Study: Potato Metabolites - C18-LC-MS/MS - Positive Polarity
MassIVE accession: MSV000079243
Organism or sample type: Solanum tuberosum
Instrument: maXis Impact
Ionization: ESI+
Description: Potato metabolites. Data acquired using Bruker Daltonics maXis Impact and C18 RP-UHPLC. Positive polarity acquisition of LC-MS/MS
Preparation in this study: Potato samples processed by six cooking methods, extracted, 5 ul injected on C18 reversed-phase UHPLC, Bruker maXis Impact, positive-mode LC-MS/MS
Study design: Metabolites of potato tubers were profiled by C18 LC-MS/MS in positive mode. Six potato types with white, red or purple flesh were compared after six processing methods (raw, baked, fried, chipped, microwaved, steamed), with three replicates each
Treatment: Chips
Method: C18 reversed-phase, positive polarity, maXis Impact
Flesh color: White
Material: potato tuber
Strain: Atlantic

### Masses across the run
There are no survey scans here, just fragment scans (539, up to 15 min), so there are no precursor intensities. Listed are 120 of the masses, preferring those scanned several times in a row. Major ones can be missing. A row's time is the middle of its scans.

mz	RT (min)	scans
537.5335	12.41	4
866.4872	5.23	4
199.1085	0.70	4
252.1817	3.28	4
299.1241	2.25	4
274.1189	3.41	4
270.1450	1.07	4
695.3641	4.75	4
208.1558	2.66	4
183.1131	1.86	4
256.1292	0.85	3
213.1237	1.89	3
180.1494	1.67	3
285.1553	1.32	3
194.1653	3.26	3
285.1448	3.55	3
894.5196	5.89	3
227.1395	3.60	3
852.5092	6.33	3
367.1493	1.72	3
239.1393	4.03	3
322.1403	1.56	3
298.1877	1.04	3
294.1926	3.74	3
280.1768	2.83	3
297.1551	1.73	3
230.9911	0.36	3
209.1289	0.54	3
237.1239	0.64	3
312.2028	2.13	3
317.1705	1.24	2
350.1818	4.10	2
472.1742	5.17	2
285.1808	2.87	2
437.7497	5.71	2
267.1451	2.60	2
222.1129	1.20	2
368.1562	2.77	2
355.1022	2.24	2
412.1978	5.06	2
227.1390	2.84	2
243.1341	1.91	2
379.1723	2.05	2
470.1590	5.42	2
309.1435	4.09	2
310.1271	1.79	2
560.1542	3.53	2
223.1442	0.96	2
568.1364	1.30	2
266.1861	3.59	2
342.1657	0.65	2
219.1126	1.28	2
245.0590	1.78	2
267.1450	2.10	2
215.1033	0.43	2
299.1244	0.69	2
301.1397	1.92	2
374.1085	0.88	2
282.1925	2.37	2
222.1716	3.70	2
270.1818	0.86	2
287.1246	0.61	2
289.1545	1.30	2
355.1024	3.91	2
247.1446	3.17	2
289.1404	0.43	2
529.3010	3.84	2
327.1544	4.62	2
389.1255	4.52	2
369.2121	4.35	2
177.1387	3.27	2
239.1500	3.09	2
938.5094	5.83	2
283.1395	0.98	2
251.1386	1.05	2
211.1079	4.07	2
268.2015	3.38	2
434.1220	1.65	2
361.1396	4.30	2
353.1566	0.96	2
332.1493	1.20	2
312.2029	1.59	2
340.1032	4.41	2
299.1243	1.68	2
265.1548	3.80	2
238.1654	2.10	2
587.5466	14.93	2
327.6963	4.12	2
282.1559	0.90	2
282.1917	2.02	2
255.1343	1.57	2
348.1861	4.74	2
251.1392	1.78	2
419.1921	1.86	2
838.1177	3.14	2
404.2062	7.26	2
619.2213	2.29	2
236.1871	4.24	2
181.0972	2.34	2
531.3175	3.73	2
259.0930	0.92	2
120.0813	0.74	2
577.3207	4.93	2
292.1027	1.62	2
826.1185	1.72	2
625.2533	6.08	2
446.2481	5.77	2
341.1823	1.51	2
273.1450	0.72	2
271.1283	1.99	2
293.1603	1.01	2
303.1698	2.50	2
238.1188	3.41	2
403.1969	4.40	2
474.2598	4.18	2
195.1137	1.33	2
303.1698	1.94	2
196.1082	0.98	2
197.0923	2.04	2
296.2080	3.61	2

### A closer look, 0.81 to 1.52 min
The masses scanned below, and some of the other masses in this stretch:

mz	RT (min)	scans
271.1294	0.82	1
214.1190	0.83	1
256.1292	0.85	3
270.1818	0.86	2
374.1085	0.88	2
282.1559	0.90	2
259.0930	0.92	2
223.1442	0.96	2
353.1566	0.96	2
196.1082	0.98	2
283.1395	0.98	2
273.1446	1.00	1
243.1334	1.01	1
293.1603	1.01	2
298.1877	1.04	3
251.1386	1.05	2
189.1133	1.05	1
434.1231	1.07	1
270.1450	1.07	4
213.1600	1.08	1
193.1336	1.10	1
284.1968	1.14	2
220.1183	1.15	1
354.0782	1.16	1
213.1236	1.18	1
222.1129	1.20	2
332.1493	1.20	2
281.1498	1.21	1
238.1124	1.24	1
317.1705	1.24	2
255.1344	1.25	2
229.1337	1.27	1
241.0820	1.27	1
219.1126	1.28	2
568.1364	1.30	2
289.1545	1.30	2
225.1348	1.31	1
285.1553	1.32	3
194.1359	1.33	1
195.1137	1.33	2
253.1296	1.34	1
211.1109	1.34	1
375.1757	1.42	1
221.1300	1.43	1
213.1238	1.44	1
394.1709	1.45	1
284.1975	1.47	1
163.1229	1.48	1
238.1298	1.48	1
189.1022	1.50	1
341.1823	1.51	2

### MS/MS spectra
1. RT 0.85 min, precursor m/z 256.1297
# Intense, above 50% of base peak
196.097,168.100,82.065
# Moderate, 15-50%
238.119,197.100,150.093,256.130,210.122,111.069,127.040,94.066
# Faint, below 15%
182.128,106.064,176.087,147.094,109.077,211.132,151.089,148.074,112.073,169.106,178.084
Likely formula C11H17N3O4 ([M+H]+, ion C11H18N3O4+).
Peak formulas, by exact mass:
  256.130: C11H18N3O4+ (precursor)
  238.119: C11H16N3O3+
  211.132: C10H17N3O2+•
  210.122: C10H16N3O2+
  196.097: C10H14NO3+
  182.128: C9H16N3O+
  127.040: C6H7O3+
  109.077: C6H9N2+
  106.064: C7H8N+
  94.066: C6H8N+
  82.065: C5H8N+

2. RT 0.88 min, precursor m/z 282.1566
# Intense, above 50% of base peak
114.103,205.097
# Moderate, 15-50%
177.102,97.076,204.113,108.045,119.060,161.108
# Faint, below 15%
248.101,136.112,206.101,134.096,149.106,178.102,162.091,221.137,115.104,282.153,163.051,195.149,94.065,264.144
Small ions: 136.112 C9H14N+, 134.096 C9H12N+, 97.076 C5H9N2+, 94.065 C6H8N+. Formula candidates: C12H20N5O3+ 0.30.

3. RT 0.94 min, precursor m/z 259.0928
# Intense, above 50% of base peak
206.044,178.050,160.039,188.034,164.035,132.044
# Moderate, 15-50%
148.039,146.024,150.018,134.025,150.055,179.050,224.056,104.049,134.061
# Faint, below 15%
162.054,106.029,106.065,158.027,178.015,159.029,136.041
Composition C10H15N2O6+; not identified further.
Peak formulas, by exact mass:
  224.056: C10H10NO5+
  206.044: C10H8NO4+
  188.034: C10H6NO3+
  178.050: C9H8NO3+
  164.035: C8H6NO3+
  162.054: C9H8NO2+
  160.039: C9H6NO2+
  159.029: C6H7O5+
  150.055: C8H8NO2+
  150.018: C7H4NO3+
  148.039: C8H6NO2+
  134.025: C7H4NO2+
  132.044: C8H6NO+
  106.065: C7H8N+
  106.029: C6H4NO+
  104.049: C7H6N+

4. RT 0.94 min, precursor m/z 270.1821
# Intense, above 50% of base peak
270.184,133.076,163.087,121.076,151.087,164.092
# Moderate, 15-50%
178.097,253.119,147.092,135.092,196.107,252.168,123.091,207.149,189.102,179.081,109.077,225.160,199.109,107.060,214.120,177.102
Losses from the precursor: CH3NO to 225.160, C4H8 to 214.120. Formula candidates: C13H24N3O3+ 0.65. The first would be C13H23N3O3 as [M+H]+. Assuming C13H24N3O3+: fragment formulas: 252.168 C13H22N3O2+, 225.160 C12H21N2O2+, 214.120 C9H16N3O3+, 207.149 C12H19N2O+, 199.109 C9H15N2O3+, 196.107 C9H14N3O2+, 189.102 C11H13N2O+, 177.102 C10H13N2O+, 151.087 C8H11N2O+, 147.092 C9H11N2+, 135.092 C8H11N2+, 133.076 C8H9N2+, 123.091 C7H11N2+, 121.076 C7H9N2+, 109.077 C6H9N2+, 107.060 C6H7N2+.

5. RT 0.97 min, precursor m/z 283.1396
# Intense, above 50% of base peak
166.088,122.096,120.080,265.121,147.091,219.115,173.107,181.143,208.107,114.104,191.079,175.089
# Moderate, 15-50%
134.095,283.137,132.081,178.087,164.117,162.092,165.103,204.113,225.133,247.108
Likely formula C12H18N4O4 ([M+H]+, ion C12H19N4O4+). A better scan would help confirm this.
Peak formulas, by exact mass:
  283.137: C12H19N4O4+ (precursor)
  225.133: C10H17N4O2+
  208.107: C10H14N3O2+
  204.113: C11H14N3O+
  191.079: C5H11N4O4+
  178.087: C10H12NO2+
  173.107: C11H13N2+
  165.103: C9H13N2O+
  164.117: C9H14N3+
  162.092: C10H12NO+
  147.091: C9H11N2+
  134.095: C9H12N+
  132.081: C9H10N+
  122.096: C8H12N+
  120.080: C8H10N+

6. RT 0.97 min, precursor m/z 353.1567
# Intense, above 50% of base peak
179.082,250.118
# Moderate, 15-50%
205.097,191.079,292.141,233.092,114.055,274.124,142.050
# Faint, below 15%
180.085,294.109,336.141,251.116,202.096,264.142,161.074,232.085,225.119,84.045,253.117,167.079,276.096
Small ions: 142.050 C6H8NO3+, 114.055 C5H8NO2+, 84.045 C4H6NO+.

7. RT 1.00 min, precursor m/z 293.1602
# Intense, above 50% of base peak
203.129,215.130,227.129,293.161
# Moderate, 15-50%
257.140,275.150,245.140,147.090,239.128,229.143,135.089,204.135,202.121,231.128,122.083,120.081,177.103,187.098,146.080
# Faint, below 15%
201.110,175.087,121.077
Likely formula C14H20N4O3 ([M+H]+, ion C14H21N4O3+).
Peak formulas, by exact mass:
  293.161: C14H21N4O3+ (precursor)
  275.150: C14H19N4O2+
  257.140: C14H17N4O+
  245.140: C13H17N4O+
  239.128: C14H15N4+
  227.129: C13H15N4+
  215.130: C12H15N4+
  203.129: C11H15N4+
  187.098: C10H11N4+
  177.103: C10H13N2O+
  175.087: C10H11N2O+
  147.090: C9H11N2+
  146.080: C6H12NO3+
  122.083: C7H10N2+•
  121.077: C7H9N2+
  120.081: C8H10N+

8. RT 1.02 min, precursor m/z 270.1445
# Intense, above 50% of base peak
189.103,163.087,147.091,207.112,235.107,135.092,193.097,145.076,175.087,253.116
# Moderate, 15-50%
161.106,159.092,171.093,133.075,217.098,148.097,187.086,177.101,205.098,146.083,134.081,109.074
Tentative composition C12H20N3O4+.
Peak formulas, by exact mass:
  235.107: C12H15N2O3+
  217.098: C12H13N2O2+
  207.112: C11H15N2O2+
  205.098: C11H13N2O2+
  193.097: C10H13N2O2+
  189.103: C11H13N2O+
  187.086: C11H11N2O+
  177.101: C10H13N2O+
  175.087: C10H11N2O+
  171.093: C11H11N2+
  163.087: C9H11N2O+
  161.106: C10H13N2+
  159.092: C10H11N2+
  147.091: C9H11N2+
  146.083: C9H10N2+•
  145.076: C9H9N2+
  135.092: C8H11N2+
  134.081: C5H12NO3+
  133.075: C8H9N2+

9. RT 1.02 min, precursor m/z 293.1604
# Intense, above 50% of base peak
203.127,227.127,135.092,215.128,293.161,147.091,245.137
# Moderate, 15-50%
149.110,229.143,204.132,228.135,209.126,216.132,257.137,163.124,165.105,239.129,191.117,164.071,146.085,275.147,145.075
Likely formula C14H20N4O3 ([M+H]+, ion C14H21N4O3+). A better scan would help confirm this.
Peak formulas, by exact mass:
  293.161: C14H21N4O3+ (precursor)
  239.129: C14H15N4+
  229.143: C13H17N4+
  228.135: C10H18N3O3+
  227.127: C13H15N4+
  215.128: C12H15N4+
  203.127: C11H15N4+
  191.117: C11H15N2O+
  164.071: C9H10NO2+
  147.091: C9H11N2+
  145.075: C9H9N2+
  135.092: C8H11N2+

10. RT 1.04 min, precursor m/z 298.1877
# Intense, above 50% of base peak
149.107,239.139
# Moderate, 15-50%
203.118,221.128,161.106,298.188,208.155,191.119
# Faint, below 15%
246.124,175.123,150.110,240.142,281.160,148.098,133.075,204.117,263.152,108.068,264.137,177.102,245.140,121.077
Tentative composition C13H24N5O3+.
Peak formulas, by exact mass:
  298.188: C13H24N5O3+ (precursor)
  281.160: C13H21N4O3+
  263.152: C13H19N4O2+
  245.140: C13H17N4O+
  239.139: C12H19N2O3+
  221.128: C12H17N2O2+
  208.155: C10H18N5+
  203.118: C12H15N2O+
  191.119: C11H15N2O+
  177.102: C10H13N2O+
  175.123: C11H15N2+
  161.106: C10H13N2+
  149.107: C9H13N2+
  121.077: C7H9N2+

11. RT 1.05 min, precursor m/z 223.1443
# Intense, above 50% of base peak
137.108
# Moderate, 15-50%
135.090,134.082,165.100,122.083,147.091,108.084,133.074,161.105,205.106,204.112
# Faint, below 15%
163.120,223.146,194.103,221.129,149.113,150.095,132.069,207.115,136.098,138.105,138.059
Tentative composition C12H19N2O2+.

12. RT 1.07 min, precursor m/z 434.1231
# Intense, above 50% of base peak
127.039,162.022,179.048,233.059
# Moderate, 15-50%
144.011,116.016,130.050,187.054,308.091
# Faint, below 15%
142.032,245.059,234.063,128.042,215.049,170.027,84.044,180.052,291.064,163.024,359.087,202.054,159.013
Likely formula C16H23N3O9S ([M+H]+, ion C16H24N3O9S+). Likely class: Carboxylic acids and derivatives.
Peak formulas, by exact mass:
  308.091: C10H18N3O6S+
  291.064: C10H15N2O6S+
  245.059: C9H13N2O4S+
  170.027: C7H8NO2S+
  162.022: C5H8NO3S+
  144.011: C5H6NO2S+
  142.032: C6H8NOS+
  130.050: C5H8NO3+
  127.039: C6H7O3+
  116.016: C4H6NOS+
  84.044: C4H6NO+

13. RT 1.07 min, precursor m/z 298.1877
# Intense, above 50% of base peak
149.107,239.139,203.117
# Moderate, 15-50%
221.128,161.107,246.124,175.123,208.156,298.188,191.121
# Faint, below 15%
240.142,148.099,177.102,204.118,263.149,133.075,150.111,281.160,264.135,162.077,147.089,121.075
Tentative composition C13H24N5O3+.
Peak formulas, by exact mass:
  298.188: C13H24N5O3+ (precursor)
  281.160: C13H21N4O3+
  263.149: C13H19N4O2+
  239.139: C12H19N2O3+
  221.128: C12H17N2O2+
  208.156: C10H18N5+
  203.117: C12H15N2O+
  177.102: C10H13N2O+
  175.123: C11H15N2+
  162.077: C7H8N5+
  161.107: C10H13N2+
  149.107: C9H13N2+
  148.099: C9H12N2+•
  133.075: C8H9N2+
  121.075: C7H9N2+

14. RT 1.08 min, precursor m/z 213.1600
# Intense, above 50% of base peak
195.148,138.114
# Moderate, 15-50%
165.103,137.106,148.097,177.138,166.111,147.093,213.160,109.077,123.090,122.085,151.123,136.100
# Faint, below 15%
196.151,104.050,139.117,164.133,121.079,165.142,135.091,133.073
Composition C11H21N2O2+; not identified further. Likely class: Azoles.
Peak formulas, by exact mass:
  213.160: C11H21N2O2+ (precursor)
  195.148: C11H19N2O+
  177.138: C11H17N2+
  166.111: C9H14N2O+•
  165.103: C9H13N2O+
  151.123: C9H15N2+
  137.106: C8H13N2+
  136.100: C8H12N2+•
  135.091: C8H11N2+
  122.085: C7H10N2+•
  109.077: C6H9N2+
  104.050: C7H6N+

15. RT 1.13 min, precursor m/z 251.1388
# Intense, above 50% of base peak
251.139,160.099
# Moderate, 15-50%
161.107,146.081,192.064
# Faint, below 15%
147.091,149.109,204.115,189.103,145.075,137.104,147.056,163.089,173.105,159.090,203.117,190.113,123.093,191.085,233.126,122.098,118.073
Likely formula C13H18N2O3 ([M+H]+, ion C13H19N2O3+).
Peak formulas, by exact mass:
  251.139: C13H19N2O3+ (precursor)
  203.117: C12H15N2O+
  192.064: C10H10NO3+
  189.103: C11H13N2O+
  161.107: C10H13N2+
  160.099: C10H12N2+•
  147.091: C9H11N2+
  147.056: C8H7N2O+
  146.081: C6H12NO3+
  145.075: C9H9N2+

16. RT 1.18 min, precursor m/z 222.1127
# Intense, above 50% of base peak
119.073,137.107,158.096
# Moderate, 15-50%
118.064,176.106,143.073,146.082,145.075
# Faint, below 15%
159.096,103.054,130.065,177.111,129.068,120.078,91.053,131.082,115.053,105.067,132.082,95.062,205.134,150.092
Likely formula C12H15NO3 ([M+H]+, ion C12H16NO3+). A better scan would help confirm this.
Peak formulas, by exact mass:
  176.106: C11H14NO+
  158.096: C11H12N+
  150.092: C9H12NO+
  143.073: C10H9N+•
  132.082: C9H10N+
  130.065: C9H8N+
  119.073: C8H9N+•
  118.064: C8H8N+
  115.053: C9H7+
  103.054: C8H7+
  91.053: C7H7+

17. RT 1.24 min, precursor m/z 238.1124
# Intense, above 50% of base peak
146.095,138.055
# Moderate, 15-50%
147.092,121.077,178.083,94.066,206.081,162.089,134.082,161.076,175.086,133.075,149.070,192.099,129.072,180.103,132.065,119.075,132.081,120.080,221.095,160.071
Small ions: 132.081 C9H10N+, 132.065 C5H10NO3+, 94.066 C6H8N+.

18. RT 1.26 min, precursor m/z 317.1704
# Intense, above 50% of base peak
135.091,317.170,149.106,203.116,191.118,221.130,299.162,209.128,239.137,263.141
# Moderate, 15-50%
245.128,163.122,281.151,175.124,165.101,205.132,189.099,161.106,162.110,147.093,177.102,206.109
Likely formula C14H24N2O6 ([M+H]+, ion C14H25N2O6+). Likely class: Diazines.
Possible structures for C14H24N2O6 [M+H]+ (probability):
  CC(c1cnc(C(C)C(O)C(O)CO)cn1)C(O)C(O)CO 0.10
  none of these 0.90
Peak formulas, by exact mass:
  317.170: C14H25N2O6+ (precursor)
  299.162: C14H23N2O5+
  281.151: C14H21N2O4+
  263.141: C14H19N2O3+
  245.128: C14H17N2O2+
  239.137: C12H19N2O3+
  221.130: C12H17N2O2+
  209.128: C11H17N2O2+
  205.132: C12H17N2O+
  203.116: C12H15N2O+
  191.118: C11H15N2O+
  175.124: C11H15N2+
  165.101: C9H13N2O+
  163.122: C10H15N2+
  161.106: C10H13N2+
  149.106: C9H13N2+
  135.091: C8H11N2+

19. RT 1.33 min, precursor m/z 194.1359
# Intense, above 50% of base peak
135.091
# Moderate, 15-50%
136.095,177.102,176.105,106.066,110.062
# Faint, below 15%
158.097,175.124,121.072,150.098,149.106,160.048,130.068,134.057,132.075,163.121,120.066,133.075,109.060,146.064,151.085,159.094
Small ions: 120.066 C4H10NO3+.

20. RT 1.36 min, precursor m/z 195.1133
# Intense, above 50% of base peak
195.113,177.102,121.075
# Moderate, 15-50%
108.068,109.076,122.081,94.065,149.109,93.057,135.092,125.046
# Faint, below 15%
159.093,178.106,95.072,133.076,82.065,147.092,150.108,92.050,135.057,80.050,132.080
Composition C10H15N2O2+; not identified further. Likely class: Carboxylic acids and derivatives.
Peak formulas, by exact mass:
  195.113: C10H15N2O2+ (precursor)
  177.102: C10H13N2O+
  147.092: C9H11N2+
  135.092: C8H11N2+
  133.076: C8H9N2+
  132.080: C9H10N+
  125.046: C6H7NO2+•
  121.075: C7H9N2+
  109.076: C6H9N2+
  108.068: C6H8N2+•
  94.065: C6H8N+
  93.057: C6H7N+•
  92.050: C6H6N+
  82.065: C5H8N+
  80.050: C5H6N+

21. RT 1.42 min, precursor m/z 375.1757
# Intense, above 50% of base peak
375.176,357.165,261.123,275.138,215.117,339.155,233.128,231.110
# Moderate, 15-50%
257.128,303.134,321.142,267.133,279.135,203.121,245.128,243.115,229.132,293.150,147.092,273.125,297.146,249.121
Likely formula C16H26N2O8 ([M+H]+, ion C16H27N2O8+).
Peak formulas, by exact mass:
  375.176: C16H27N2O8+ (precursor)
  357.165: C16H25N2O7+
  339.155: C16H23N2O6+
  303.134: C16H19N2O4+
  297.146: C14H21N2O5+
  293.150: C15H21N2O4+
  279.135: C14H19N2O4+
  275.138: C15H19N2O3+
  273.125: C15H17N2O3+
  267.133: C13H19N2O4+
  261.123: C14H17N2O3+
  257.128: C15H17N2O2+
  245.128: C14H17N2O2+
  233.128: C13H17N2O2+
  229.132: C14H17N2O+
  215.117: C13H15N2O+
  147.092: C9H11N2+

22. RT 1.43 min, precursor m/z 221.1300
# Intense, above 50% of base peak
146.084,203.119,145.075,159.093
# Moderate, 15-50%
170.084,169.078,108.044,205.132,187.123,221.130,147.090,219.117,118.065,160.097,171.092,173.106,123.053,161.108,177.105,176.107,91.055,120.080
Losses from the precursor: H2O to 203.119, C2H4O2 to 161.108. Formula candidates: C12H17N2O2+ 0.54. Assuming C12H17N2O2+: assigned ions: 203.119 C12H15N2O+, 176.107 C11H14NO+, 173.106 C11H13N2+, 171.092 C11H11N2+, 161.108 C10H13N2+, 159.093 C10H11N2+, 145.075 C9H9N2+, 120.080 C8H10N+, 118.065 C8H8N+, 108.044 C6H6NO+, 91.055 C7H7+.

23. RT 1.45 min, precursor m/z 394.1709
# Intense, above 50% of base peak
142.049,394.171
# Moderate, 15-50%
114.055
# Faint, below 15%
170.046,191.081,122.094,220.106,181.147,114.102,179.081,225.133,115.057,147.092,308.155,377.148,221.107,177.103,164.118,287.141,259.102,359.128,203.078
Small ions: 114.102 C5H12N3+, 114.055 C5H8NO2+.

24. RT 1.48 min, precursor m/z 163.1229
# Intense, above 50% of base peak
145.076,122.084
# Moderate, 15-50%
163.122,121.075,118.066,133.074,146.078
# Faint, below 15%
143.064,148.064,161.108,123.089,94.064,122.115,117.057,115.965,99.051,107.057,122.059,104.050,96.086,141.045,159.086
Likely formula C10H14N2 ([M+H]+, ion C10H15N2+).

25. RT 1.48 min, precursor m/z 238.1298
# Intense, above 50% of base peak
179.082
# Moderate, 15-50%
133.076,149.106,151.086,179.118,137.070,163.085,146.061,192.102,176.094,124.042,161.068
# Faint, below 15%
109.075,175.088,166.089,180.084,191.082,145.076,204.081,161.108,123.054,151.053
Unassigned.

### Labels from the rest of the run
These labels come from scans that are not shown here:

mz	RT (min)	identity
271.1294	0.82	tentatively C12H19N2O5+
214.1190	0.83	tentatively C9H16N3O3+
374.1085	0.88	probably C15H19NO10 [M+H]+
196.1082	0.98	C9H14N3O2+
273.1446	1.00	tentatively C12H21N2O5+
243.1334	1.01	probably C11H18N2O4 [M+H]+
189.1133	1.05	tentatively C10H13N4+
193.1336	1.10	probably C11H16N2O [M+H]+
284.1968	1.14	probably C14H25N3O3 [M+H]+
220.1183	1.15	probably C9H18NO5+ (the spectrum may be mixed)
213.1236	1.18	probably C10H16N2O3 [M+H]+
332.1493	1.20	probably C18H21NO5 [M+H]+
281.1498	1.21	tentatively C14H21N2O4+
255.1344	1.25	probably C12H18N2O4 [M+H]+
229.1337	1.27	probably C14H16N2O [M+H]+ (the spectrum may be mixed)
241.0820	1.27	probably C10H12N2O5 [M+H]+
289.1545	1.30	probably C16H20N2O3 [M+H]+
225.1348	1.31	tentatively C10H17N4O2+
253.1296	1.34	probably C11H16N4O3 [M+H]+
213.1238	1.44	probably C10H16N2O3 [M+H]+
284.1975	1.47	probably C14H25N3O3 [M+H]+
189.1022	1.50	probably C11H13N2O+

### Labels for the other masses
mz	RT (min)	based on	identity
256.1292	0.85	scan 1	probably C11H17N3O4 [M+H]+
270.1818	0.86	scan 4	unknown
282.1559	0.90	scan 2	unknown
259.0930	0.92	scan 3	C10H15N2O6+
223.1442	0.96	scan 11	tentatively C12H19N2O2+
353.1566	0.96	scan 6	unknown
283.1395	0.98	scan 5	probably C12H18N4O4 [M+H]+
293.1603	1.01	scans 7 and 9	probably C14H20N4O3 [M+H]+
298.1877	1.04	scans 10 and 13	tentatively C13H24N5O3+
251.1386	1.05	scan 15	probably C13H18N2O3 [M+H]+
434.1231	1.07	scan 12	probably C16H23N3O9S [M+H]+
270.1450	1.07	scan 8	tentatively C12H20N3O4+
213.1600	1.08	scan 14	C11H21N2O2+
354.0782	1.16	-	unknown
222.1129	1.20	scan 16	probably C12H15NO3 [M+H]+
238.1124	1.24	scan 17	unknown
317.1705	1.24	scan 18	probably C14H24N2O6 [M+H]+
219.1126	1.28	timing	probably [M+H-2H2O]+ of the molecule that gives 255.1344 (C12H18N2O4)
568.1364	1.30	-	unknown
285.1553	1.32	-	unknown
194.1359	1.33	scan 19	unknown
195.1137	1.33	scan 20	C10H15N2O2+
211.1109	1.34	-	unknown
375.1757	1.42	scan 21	probably C16H26N2O8 [M+H]+
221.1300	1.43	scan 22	unknown
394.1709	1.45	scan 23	unknown
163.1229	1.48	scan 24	probably C10H14N2 [M+H]+
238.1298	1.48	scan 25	unknown
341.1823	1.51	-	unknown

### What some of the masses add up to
- At 1.25 min, 2 masses probably come from one molecule, C12H18N2O4: 255.1344 [M+H]+ and 219.1126 [M+H-2H2O]+.